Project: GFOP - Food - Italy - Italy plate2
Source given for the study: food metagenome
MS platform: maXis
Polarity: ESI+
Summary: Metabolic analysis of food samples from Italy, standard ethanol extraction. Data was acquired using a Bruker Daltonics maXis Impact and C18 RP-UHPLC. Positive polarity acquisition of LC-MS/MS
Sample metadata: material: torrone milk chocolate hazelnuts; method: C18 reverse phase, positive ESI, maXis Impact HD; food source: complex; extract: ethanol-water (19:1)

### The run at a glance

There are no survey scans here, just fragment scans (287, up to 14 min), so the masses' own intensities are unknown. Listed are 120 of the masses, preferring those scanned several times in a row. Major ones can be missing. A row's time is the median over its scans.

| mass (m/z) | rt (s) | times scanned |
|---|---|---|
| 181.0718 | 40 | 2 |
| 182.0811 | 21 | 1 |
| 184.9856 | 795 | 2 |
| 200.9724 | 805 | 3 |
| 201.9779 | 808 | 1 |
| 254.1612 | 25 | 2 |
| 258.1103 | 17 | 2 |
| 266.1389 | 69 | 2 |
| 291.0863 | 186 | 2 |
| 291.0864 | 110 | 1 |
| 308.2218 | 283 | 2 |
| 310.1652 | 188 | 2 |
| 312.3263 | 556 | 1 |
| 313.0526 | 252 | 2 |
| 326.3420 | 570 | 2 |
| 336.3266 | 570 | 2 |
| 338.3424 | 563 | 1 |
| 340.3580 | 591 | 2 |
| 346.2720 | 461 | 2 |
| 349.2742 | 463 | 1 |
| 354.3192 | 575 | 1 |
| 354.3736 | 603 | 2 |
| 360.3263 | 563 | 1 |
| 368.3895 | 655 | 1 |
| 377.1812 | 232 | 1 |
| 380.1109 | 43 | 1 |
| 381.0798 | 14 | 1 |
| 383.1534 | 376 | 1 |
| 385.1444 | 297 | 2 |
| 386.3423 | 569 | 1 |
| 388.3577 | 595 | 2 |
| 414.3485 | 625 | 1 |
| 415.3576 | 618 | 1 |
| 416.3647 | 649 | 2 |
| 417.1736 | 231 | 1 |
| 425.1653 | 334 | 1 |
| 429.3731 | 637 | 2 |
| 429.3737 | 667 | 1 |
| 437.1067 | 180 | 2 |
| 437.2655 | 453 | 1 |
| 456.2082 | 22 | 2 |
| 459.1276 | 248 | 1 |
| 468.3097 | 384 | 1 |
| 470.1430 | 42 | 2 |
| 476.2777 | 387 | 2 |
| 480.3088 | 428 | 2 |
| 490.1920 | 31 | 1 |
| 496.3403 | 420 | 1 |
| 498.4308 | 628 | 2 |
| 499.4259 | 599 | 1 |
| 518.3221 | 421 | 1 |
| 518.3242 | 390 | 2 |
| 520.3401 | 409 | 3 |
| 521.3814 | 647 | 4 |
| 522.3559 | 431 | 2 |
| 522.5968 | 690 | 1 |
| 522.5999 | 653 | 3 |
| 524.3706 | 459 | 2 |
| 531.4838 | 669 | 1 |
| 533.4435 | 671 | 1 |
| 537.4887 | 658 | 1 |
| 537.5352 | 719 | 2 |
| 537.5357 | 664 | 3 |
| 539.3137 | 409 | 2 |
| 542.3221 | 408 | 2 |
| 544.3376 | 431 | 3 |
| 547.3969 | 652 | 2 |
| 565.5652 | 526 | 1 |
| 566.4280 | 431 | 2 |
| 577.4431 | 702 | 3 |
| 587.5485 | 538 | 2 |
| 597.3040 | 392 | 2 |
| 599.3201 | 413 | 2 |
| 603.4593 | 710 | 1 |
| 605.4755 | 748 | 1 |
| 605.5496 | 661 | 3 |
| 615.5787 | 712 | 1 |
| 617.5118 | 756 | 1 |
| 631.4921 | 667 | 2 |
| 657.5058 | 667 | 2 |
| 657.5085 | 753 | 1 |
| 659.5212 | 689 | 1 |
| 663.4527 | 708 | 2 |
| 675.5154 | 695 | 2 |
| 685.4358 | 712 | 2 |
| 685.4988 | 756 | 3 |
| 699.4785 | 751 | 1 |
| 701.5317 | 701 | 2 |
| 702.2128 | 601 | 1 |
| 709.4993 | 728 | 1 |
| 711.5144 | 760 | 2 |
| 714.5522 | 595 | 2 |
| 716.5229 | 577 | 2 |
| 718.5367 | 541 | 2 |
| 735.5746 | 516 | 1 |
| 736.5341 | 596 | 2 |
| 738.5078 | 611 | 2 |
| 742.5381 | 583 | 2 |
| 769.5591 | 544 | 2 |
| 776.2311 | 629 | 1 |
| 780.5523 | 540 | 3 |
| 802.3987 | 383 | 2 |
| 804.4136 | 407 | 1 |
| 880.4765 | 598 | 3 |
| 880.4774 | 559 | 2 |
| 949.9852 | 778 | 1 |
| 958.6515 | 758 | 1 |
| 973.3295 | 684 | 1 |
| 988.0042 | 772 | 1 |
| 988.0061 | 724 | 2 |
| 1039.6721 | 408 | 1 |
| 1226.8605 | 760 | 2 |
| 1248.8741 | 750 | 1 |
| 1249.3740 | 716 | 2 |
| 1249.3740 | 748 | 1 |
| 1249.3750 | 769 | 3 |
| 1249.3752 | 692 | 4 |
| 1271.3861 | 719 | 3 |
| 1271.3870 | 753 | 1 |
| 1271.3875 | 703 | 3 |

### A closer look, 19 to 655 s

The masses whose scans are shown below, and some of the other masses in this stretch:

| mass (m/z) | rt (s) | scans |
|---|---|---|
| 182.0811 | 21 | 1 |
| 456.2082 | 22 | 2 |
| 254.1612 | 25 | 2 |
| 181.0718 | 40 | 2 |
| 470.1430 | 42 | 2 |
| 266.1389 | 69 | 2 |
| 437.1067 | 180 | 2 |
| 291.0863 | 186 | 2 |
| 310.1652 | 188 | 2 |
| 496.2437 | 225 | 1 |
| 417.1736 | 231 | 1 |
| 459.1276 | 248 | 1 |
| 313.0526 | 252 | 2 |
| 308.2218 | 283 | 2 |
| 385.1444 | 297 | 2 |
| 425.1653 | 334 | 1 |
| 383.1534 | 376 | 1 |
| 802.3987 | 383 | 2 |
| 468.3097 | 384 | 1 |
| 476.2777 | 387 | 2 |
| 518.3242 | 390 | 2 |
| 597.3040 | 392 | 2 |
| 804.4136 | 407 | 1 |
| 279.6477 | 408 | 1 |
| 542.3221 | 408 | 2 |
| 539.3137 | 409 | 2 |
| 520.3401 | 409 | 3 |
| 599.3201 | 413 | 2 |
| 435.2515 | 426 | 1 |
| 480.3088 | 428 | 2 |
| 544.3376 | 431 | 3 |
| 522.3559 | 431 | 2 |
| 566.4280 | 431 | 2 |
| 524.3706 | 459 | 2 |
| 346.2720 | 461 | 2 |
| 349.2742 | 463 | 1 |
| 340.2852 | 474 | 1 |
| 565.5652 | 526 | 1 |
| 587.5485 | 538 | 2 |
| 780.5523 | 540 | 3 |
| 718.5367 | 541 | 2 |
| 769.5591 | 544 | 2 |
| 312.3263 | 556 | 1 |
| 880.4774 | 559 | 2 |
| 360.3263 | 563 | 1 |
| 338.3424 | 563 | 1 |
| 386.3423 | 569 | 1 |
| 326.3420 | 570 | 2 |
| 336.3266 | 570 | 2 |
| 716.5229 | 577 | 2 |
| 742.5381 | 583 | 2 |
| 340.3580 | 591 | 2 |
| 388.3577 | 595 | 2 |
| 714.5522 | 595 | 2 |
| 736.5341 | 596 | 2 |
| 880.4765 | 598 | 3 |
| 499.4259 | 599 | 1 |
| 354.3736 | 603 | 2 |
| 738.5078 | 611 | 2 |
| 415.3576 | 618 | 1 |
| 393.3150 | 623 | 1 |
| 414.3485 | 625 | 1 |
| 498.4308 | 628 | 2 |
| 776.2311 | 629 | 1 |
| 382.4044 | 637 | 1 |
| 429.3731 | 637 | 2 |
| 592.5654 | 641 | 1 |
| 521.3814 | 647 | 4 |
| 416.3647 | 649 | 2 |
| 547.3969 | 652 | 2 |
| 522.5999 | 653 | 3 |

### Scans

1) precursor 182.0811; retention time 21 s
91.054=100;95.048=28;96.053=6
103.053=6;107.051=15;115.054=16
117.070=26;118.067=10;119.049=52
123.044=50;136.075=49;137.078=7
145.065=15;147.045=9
[M+H]+ of C9H11NO3, probably Tyrosine, NC(Cc1ccc(O)cc1)C(=O)O. Likely class: Carboxylic acids and derivatives.
Peak assignments:
- 91.054 = C7H7+ benzyl/tropylium
- 95.048 = C6H7O+ (piece *c1ccc(O)cc1)
- 119.049 = C8H7O+ (CH5NO2 lost)
- 123.044 = C7H7O2+ (C2H5NO lost)
- 136.075 = C8H10NO+ tyrosine immonium
Candidates for C9H11NO3 [M+H]+, with the chance of each:
- 87% Tyrosine, NC(Cc1ccc(O)cc1)C(=O)O
- 13% other

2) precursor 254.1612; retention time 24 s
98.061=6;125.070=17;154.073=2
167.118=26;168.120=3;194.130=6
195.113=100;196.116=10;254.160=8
[M+H]+ of C11H19N5O2; a weak lead is Verpacamide A, NC(N)=NCCCC1NC(=O)C2CCCN2C1=O or something close to it. Likely class: Carboxylic acids and derivatives.
Peak assignments:
- 98.061 = C5H8NO+ (C6H12N4O lost)
- 125.070 = C6H9N2O+ (C5H11N3O lost)
- 167.118 = C9H15N2O+ (C2H5N3O lost)
- 194.130 = C10H16N3O+ (CH4N2O lost)
- 195.113 = C10H15N2O2+ (CH5N3 lost)
- 254.160 = C11H20N5O2+ precursor

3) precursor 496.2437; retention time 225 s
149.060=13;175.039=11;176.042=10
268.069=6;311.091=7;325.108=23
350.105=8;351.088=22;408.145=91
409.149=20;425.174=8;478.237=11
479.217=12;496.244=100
Likely formula C27H33N3O6 ([M+H]+, ion C27H34N3O6+).
Peak assignments:
- 149.060 = C9H9O2+
- 175.039 = C10H7O3+
- 311.091 = C18H15O5+ (C9H19N3O lost)
- 325.108 = C19H17O5+ (C8H17N3O lost)
- 408.145 = C23H22NO6+ (C4H12N2 lost)
- 479.217 = C27H31N2O6+ (NH3 lost)
- 496.244 = C27H34N3O6+ precursor
Candidates for C27H33N3O6 [M+H]+, with the chance of each:
- 7% COc1ccc2cc1Oc1cc(cc(OC)c1O)C=CC(=O)NCCCCNCCCNC(=O)C=C2
- 4% COc1cc2cc(OC)c1C=CC(=O)NCCCCNCCCNC(=O)C=Cc1ccc(O)c(c1)O2
- 4% COc1cc2ccc1Oc1cc(cc(OC)c1O)C=CC(=O)NCCCCNCCCNC(=O)C=C2 (in silico)
- 85% other

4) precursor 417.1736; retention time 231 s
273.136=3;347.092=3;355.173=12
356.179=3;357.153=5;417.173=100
[M+Na]+ of C17H30O10; a weak lead is CCCC(C)OC1OC(COC(=O)CC(C)(O)CC(=O)O)C(O)C(O)C1O or something close to it.
Peak assignments:
- 355.173 = C16H28NaO7+ (CH2O3 lost)
- 357.153 = C15H26NaO8+ (C2H4O2 lost)
- 417.173 = C17H30NaO10+ precursor
Candidates for C17H30O10 [M+Na]+, with the chance of each:
- 41% CCCC(C)OC1OC(COC(=O)CC(C)(O)CC(=O)O)C(O)C(O)C1O
- 59% other

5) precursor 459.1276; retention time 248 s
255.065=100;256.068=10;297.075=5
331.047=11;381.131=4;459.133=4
Formula candidates: C17H24N4O9P+, score 0.41. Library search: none.

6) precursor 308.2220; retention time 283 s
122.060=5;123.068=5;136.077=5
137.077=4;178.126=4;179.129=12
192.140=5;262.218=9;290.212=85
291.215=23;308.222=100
Tentative composition C18H30NO3+. This spectrum alone may not be enough to confirm it.
Peak assignments:
- 122.060 = C7H8NO+ (C11H22O2 lost)
- 136.077 = C8H10NO+ (C10H20O2 lost)
- 290.212 = C18H28NO2+ (H2O lost)
- 308.222 = C18H30NO3+ precursor

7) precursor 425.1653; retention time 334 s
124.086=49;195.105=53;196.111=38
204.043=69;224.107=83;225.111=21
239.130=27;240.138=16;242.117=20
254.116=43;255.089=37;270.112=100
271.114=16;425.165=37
Low-mass fragments fit 124.086 C6H10N3+. Formula candidates: C22H25N4O3S+, score 0.09. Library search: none.

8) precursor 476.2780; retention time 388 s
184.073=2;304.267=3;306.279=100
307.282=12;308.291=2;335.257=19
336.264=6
Probably LPE 18:3, C23H42NO7P, as [M+H]+.
Peak assignments:
- 306.279 = C20H36NO+ (C3H7O6P lost)
- 335.257 = C21H35O3+ (C2H8NO4P lost)

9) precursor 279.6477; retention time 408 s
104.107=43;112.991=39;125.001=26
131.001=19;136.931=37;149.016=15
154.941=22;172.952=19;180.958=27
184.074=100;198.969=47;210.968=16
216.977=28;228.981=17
No confident formula. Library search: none.

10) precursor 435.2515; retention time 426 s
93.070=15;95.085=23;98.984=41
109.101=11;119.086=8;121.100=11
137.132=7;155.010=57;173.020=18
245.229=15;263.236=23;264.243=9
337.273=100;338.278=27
A weak lead: LPA 18:2, C21H39O7P, [M+H]+.
Peak assignments:
- 93.070 = C7H9+
- 95.085 = C7H11+
- 98.984 = H4O4P+
- 109.101 = C8H13+
- 119.086 = C9H11+
- 137.132 = C10H17+
- 155.010 = C3H8O5P+
- 173.020 = C3H10O6P+
- 263.236 = C18H31O+ (C3H9O6P lost)
- 337.273 = C21H37O3+ (H3PO4 lost)

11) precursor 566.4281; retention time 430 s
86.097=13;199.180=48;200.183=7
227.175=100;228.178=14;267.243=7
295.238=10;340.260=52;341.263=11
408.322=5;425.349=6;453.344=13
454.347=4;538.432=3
Likely formula C30H55N5O5 ([M+H]+, ion C30H56N5O5+). Likely class: Carboxylic acids and derivatives.
Peak assignments:
- 86.097 = C5H12N+
- 199.180 = C11H23N2O+
- 227.175 = C12H23N2O2+
- 267.243 = C16H31N2O+
- 295.238 = C17H31N2O2+
- 340.260 = C18H34N3O3+
- 408.322 = C23H42N3O3+ (C7H14N2O2 lost)
- 425.349 = C23H45N4O3+ (C7H11NO2 lost)
- 453.344 = C24H45N4O4+ (C6H11NO lost)
Candidates for C30H55N5O5 [M+H]+, with the chance of each:
- 19% CC(C)CC1NC(=O)C(CC(C)C)NC(=O)C(CC(C)C)NC(=O)C(CC(C)C)NC(=O)C(CC(C)C)NC1=O
- 13% Viscumamide, CCC(C)C1NC(=O)C(CC(C)C)NC(=O)C(C(C)CC)NC(=O)C(CC(C)C)NC(=O)C(CC(C)C)NC1=O
- 7% Clavatustide C, CCC(C)C1NC(=O)C(CC(C)C)NC(=O)C(CC(C)C)NC(=O)C(CC(C)C)NC(=O)C(C(C)CC)NC1=O
- 7% Cyclo-(L-Ile-Leu-Leu-Leu-Leu), CCC(C)C1NC(=O)C(CC(C)C)NC(=O)C(CC(C)C)NC(=O)C(CC(C)C)NC(=O)C(CC(C)C)NC1=O
- 54% other

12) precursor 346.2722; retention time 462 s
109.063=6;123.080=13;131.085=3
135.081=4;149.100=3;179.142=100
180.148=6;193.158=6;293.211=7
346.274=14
A weak lead: NAE 18:2, C20H37NO2, [M+Na]+. This ion alone may not settle the call.
Peak assignments:
- 109.063 = C5H10NaO+
- 123.080 = C8H11O+
- 179.142 = C12H19O+ (C8H18NNaO lost)
- 193.158 = C13H21O+ (C7H16NNaO lost)
- 346.274 = C20H37NNaO2+ precursor

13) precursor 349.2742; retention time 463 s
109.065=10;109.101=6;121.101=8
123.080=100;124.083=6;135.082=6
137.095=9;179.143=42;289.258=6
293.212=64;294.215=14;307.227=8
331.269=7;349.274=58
Likely formula C22H36O3 ([M+H]+, ion C22H37O3+).
Peak assignments:
- 109.065 = C7H9O+
- 109.101 = C8H13+
- 121.101 = C9H13+
- 123.080 = C8H11O+
- 179.143 = C12H19O+ (C10H18O2 lost)
- 307.227 = C19H31O3+ (C3H6 lost)
- 349.274 = C22H37O3+ precursor
Candidates for C22H36O3 [M+H]+, with the chance of each:
- 41% CCCC=Cc1oc(CCCCCCCCCCC(=O)O)c(C)c1C
- 59% other

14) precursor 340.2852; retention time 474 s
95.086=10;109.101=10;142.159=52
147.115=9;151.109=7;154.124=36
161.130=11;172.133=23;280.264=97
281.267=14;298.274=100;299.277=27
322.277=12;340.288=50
Likely formula C20H37NO3 ([M+H]+, ion C20H38NO3+). Likely class: Fatty Acyls.
Peak assignments:
- 95.086 = C7H11+
- 109.101 = C8H13+
- 142.159 = C9H20N+ (C11H18O3 lost)
- 154.124 = C9H16NO+ (C11H22O2 lost)
- 172.133 = C9H18NO2+ (C11H20O lost)
- 280.264 = C18H34NO+ (C2H4O2 lost)
- 298.274 = C18H36NO2+ (C2H2O lost)
- 340.288 = C20H38NO3+ precursor

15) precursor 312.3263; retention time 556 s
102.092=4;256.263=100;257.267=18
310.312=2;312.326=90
Likely formula C20H41NO ([M+H]+, ion C20H42NO+).
Peak assignments:
- 102.092 = C5H12NO+
- 256.263 = C16H34NO+ (C4H8 lost)
- 312.326 = C20H42NO+ precursor
Candidates for C20H41NO [M+H]+, with the chance of each:
- 9% Palmitamide, N-isobutyl-, CCCCCCCCCCCCCCCC(=O)NCC(C)C
- 8% N-butylhexadecanamide, CCCCCCCCCCCCCCCC(=O)NCCCC
- 83% other

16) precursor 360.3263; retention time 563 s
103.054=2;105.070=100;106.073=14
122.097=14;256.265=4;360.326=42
[M+H]+ of C24H41NO; probably C16 0 N-Acyl 2-phenylethylamine, CCCCCCCCCCCCCCCC(=O)NCCc1ccccc1 or a near isomer. Likely class: Fatty Acyls.
Peak assignments:
- 105.070 = C8H9+
- 122.097 = C8H12N+
- 360.326 = C24H42NO+ precursor

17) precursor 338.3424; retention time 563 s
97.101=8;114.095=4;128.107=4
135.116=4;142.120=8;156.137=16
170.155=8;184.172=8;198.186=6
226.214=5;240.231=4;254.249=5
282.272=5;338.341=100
Likely formula C22H43NO ([M+H]+, ion C22H44NO+).

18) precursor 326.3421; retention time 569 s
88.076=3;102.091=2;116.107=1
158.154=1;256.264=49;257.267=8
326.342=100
Likely formula C21H43NO ([M+H]+, ion C21H44NO+). Likely class: Fatty Acyls.
Peak assignments:
- 88.076 = C4H10NO+
- 256.264 = C16H34NO+ (C5H10 lost)
- 326.342 = C21H44NO+ precursor
Candidates for C21H43NO [M+H]+, with the chance of each:
- 16% amylamine-C16:0, CCCCCCCCCCCCCCCC(=O)NCCCCC
- 10% N-(3-methylbutyl)hexadecanamide, CCCCCCCCCCCCCCCC(=O)NCCC(C)C
- 6% CCCCCCCCCCCCCCCC(=O)NCC(C)CC (in silico)
- 68% other

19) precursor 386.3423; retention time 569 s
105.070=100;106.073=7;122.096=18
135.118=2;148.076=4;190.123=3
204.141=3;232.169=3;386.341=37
A weak lead: FA 18:1 amide of phenethylamine, C26H43NO, [M+H]+.
Peak assignments:
- 105.070 = C8H9+
- 122.096 = C8H12N+
- 148.076 = C9H10NO+
- 386.341 = C26H44NO+ precursor

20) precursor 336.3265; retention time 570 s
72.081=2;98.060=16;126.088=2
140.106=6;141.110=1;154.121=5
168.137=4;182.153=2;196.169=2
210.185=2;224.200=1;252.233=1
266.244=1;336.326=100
A weak lead: FA 18:1 amide of pyrrolidine, C22H41NO, [M+H]+.
Peak assignments:
- 72.081 = C4H10N+
- 98.060 = C5H8NO+
- 168.137 = C10H18NO+ (C12H24 lost)
- 182.153 = C11H20NO+ (C11H22 lost)
- 196.169 = C12H22NO+ (C10H20 lost)
- 210.185 = C13H24NO+ (C9H18 lost)
- 224.200 = C14H26NO+ (C8H16 lost)
- 252.233 = C16H30NO+ (C6H12 lost)
- 336.326 = C22H42NO+ precursor

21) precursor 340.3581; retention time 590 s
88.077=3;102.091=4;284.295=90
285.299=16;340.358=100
[M+H]+ of C22H45NO; a weak lead is N-butyloctadecanamide, CCCCCCCCCCCCCCCCCC(=O)NCCCC or something close to it.
Peak assignments:
- 102.091 = C5H12NO+
- 284.295 = C18H38NO+ (C4H8 lost)
- 340.358 = C22H46NO+ precursor
Candidates for C22H45NO [M+H]+, with the chance of each:
- 13% N-butyloctadecanamide, CCCCCCCCCCCCCCCCCC(=O)NCCCC
- 87% other

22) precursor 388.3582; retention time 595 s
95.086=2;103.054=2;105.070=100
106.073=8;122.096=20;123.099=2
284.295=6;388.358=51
[M+H]+ of C26H45NO; a weak lead is N-(2-phenylethyl)octadecanamide, CCCCCCCCCCCCCCCCCC(=O)NCCc1ccccc1 or something close to it. This structure is predicted, not taken from a compound database. Likely class: Fatty Acyls.
Peak assignments:
- 105.070 = C8H9+
- 122.096 = C8H12N+
- 284.295 = C18H38NO+ (C8H8 lost)
- 388.358 = C26H46NO+ precursor

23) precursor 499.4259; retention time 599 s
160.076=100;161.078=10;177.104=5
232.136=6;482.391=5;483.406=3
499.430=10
[M+H]+ of C32H54N2O2; probably N-behenoyl-5-hydroxytryptamide, CCCCCCCCCCCCCCCCCCCCCC(=O)NCCc1c[nH]c2ccc(O)cc12 or a near isomer. Likely class: Indoles and derivatives.
Peak assignments:
- 160.076 = C10H10NO+
- 499.430 = C32H55N2O2+ precursor

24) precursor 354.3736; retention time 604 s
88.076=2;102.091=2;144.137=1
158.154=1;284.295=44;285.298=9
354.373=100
Likely formula C23H47NO ([M+H]+, ion C23H48NO+). Likely class: Fatty Acyls.
Peak assignments:
- 88.076 = C4H10NO+
- 102.091 = C5H12NO+
- 284.295 = C18H38NO+ (C5H10 lost)
- 354.373 = C23H48NO+ precursor

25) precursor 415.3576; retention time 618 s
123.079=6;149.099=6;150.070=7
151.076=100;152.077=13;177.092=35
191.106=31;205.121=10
Tentative composition C28H47O2+. Likely class: Prenol lipids.
Peak assignments:
- 151.076 = C9H11O2+
- 191.106 = C12H15O2+
- 205.121 = C13H17O2+
Candidates for C28H46O2 [M+H]+, with the chance of each:
- 28% CC(C)=CCCC(C)CCCC(C)CCCC1(C)CCc2cc(O)c(C)c(C)c2O1
- 13% CC(C)=CCCC(C)CCCC(C)CCCC1(C)CCc2c(C)c(O)cc(C)c2O1
- 59% other

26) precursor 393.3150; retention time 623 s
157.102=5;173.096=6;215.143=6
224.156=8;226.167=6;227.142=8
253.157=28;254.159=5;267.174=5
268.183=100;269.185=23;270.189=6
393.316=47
Formula candidates: C28H41O+, score 0.70. Under C28H41O+: fragment formulas: 267.174 C19H23O+, 215.143 C15H19O+, 173.096 C12H13O+, 157.102 C12H13+. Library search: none.

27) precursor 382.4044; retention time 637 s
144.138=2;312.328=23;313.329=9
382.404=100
Composition C25H52NO+; not identified further.

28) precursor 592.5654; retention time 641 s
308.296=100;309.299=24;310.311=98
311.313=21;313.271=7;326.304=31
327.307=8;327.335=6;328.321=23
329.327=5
[M+H]+ of C38H73NO3; a weak lead is 2-(octadecanoylamino)ethyl (Z)-octadec-9-enoate, CCCCCCCCC=CCCCCCCCC(=O)OCCNC(=O)CCCCCCCCCCCCCCCCC or something close to it. Likely class: Fatty Acyls.
Peak assignments:
- 308.296 = C20H38NO+
- 310.311 = C20H40NO+
- 326.304 = C20H40NO2+
- 328.321 = C20H42NO2+

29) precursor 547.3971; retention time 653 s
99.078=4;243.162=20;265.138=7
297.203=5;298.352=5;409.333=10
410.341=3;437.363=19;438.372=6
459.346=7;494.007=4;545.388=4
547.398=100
Tentative composition C31H56NaO6+. A better scan would help confirm this.

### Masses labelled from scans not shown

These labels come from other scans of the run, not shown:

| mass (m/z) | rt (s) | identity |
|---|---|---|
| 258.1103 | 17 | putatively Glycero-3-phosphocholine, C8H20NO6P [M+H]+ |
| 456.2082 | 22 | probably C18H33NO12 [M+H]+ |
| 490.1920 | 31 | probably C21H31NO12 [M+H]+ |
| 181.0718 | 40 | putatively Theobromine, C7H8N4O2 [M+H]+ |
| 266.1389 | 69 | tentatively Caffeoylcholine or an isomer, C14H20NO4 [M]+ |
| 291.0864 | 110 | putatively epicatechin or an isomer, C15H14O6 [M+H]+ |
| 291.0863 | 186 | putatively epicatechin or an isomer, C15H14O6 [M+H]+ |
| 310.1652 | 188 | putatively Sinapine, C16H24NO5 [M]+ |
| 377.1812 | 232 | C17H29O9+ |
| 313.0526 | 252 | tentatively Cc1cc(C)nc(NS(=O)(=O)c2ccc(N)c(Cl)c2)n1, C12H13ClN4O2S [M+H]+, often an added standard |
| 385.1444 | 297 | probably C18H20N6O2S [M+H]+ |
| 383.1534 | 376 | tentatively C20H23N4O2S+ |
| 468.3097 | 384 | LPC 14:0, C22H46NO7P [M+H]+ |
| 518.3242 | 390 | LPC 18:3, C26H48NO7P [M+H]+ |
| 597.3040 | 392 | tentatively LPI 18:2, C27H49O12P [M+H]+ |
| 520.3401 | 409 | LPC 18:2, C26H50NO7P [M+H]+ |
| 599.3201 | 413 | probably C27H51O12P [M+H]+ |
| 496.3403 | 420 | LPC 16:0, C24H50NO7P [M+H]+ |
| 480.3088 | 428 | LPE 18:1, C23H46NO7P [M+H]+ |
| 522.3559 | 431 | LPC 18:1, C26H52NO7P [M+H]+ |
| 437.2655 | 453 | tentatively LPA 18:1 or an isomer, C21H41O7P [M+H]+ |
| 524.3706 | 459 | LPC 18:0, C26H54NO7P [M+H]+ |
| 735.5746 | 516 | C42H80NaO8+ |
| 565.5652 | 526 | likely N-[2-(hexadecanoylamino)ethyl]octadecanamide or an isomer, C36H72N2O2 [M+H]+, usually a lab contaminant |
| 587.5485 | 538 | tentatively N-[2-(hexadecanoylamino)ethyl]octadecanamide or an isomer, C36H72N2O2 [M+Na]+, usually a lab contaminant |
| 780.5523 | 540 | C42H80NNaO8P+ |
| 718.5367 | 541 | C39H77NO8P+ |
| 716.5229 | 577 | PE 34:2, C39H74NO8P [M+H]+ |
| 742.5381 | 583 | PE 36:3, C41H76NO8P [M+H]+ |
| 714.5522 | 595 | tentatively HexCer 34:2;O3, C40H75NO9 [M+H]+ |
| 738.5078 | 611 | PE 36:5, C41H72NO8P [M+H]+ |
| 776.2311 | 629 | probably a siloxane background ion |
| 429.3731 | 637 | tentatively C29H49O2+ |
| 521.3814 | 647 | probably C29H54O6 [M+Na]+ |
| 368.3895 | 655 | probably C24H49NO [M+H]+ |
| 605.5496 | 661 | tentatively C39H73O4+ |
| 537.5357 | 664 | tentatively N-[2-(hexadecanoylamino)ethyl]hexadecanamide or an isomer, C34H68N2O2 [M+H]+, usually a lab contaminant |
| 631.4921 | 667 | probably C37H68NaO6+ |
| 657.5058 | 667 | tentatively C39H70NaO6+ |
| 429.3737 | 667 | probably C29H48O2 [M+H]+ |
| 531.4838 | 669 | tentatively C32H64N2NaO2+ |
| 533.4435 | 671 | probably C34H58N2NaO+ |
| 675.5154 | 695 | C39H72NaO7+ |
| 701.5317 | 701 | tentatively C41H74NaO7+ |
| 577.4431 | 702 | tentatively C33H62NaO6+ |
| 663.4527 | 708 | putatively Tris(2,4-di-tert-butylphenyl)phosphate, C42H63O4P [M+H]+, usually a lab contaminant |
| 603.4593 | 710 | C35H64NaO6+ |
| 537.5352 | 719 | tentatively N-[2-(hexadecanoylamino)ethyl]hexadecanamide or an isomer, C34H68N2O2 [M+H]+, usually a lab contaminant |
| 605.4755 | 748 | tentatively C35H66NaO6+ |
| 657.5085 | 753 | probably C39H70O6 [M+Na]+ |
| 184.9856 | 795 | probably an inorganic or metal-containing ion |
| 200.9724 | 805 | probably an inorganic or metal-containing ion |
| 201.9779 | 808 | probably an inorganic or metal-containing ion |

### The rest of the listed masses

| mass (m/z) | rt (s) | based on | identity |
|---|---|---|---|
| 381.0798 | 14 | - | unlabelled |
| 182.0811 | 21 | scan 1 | likely Tyrosine, C9H11NO3 [M+H]+ |
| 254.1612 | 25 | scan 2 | tentatively Verpacamide A or an isomer, C11H19N5O2 [M+H]+ |
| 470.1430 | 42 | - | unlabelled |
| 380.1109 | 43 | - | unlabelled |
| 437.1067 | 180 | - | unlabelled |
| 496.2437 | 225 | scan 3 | probably C27H33N3O6 [M+H]+ |
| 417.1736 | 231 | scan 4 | tentatively CCCC(C)OC1OC(COC(=O)CC(C)(O)CC(=O)O)C(O)C(O)C1O or an isomer, C17H30O10 [M+Na]+ |
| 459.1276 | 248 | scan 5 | unlabelled |
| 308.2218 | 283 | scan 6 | tentatively C18H30NO3+ |
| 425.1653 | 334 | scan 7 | unlabelled |
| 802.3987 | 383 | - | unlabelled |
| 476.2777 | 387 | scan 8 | likely LPE 18:3, C23H42NO7P [M+H]+ |
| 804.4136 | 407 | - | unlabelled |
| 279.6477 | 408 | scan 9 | unlabelled |
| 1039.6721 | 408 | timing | probably [2M+H]+ of the molecule that gives 520.3401 (LPC 18:2) |
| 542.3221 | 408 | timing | probably [M+Na]+ of the molecule that gives 520.3401 (LPC 18:2) |
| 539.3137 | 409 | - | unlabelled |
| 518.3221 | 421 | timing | probably [M+Na]+ of the molecule that gives 496.3403 (LPC 16:0) |
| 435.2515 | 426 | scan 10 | tentatively LPA 18:2, C21H39O7P [M+H]+ |
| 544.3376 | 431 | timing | probably [M+Na]+ of the molecule that gives 522.3559 (LPC 18:1) |
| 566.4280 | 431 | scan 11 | probably C30H55N5O5 [M+H]+ |
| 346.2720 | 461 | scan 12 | tentatively NAE 18:2, C20H37NO2 [M+Na]+ |
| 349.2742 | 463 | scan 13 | probably C22H36O3 [M+H]+ |
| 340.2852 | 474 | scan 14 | probably C20H37NO3 [M+H]+ |
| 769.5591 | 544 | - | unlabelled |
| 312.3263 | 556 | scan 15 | probably C20H41NO [M+H]+ |
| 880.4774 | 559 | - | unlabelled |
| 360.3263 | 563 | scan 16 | likely C16 0 N-Acyl 2-phenylethylamine or an isomer, C24H41NO [M+H]+ |
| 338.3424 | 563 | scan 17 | probably C22H43NO [M+H]+ |
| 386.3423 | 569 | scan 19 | tentatively FA 18:1 amide of phenethylamine, C26H43NO [M+H]+ |
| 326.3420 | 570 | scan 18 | probably C21H43NO [M+H]+ |
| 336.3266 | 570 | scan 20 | tentatively FA 18:1 amide of pyrrolidine, C22H41NO [M+H]+, usually a lab contaminant |
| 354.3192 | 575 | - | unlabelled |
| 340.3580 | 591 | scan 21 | tentatively N-butyloctadecanamide or an isomer, C22H45NO [M+H]+ |
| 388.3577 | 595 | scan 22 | tentatively N-(2-phenylethyl)octadecanamide or an isomer, C26H45NO [M+H]+ |
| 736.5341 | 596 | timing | probably [M+Na]+ of the molecule that gives 714.5522 (tentatively HexCer 34:2;O3) |
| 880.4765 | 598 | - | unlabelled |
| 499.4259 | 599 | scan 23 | likely N-behenoyl-5-hydroxytryptamide or an isomer, C32H54N2O2 [M+H]+ |
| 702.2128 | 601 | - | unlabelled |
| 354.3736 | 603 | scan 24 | probably C23H47NO [M+H]+ |
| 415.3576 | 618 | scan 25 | tentatively C28H47O2+ |
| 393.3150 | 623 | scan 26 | unlabelled |
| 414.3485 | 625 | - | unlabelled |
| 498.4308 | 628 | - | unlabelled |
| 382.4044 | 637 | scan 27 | probably C25H52NO+ |
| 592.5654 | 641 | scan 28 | tentatively 2-(octadecanoylamino)ethyl (Z)-octadec-9-enoate or an isomer, C38H73NO3 [M+H]+ |
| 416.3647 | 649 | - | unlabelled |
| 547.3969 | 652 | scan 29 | tentatively C31H56NaO6+ |
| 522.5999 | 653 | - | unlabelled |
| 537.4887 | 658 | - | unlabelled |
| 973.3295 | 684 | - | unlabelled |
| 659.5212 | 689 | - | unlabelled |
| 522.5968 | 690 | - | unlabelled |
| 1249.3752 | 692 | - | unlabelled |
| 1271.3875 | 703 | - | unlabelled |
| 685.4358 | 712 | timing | probably [M+Na]+ of the molecule that gives 663.4527 (putatively Tris(2,4-di-tert-butylphenyl)phosphate), usually a lab contaminant |
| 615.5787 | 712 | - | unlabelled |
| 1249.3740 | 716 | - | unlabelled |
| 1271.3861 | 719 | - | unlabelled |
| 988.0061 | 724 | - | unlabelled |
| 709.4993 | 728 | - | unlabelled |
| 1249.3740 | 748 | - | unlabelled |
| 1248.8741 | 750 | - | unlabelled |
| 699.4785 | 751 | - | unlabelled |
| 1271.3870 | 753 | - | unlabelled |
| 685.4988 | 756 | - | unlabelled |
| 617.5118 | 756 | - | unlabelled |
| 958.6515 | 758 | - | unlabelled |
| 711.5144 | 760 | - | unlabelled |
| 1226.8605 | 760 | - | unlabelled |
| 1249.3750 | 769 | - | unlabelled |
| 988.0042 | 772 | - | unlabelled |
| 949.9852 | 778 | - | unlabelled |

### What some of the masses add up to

- At 409 s, 3 masses probably come from one molecule, LPC 18:2 (C26H50NO7P): 520.3401 [M+H]+, 542.3221 [M+Na]+ and 1039.6721 [2M+H]+.
- At 420 s, 2 masses probably come from one molecule, LPC 16:0 (C24H50NO7P): 496.3403 [M+H]+ and 518.3221 [M+Na]+.
- At 431 s, 2 masses probably come from one molecule, LPC 18:1 (C26H52NO7P): 522.3559 [M+H]+ and 544.3376 [M+Na]+.
- At 595 s, 2 masses probably come from one molecule, tentatively HexCer 34:2;O3 (C40H75NO9): 714.5522 [M+H]+ and 736.5341 [M+Na]+.
- At 708 s, 2 masses probably come from one molecule, putatively Tris(2,4-di-tert-butylphenyl)phosphate (C42H63O4P), usually a lab contaminant: 663.4527 [M+H]+ and 685.4358 [M+Na]+.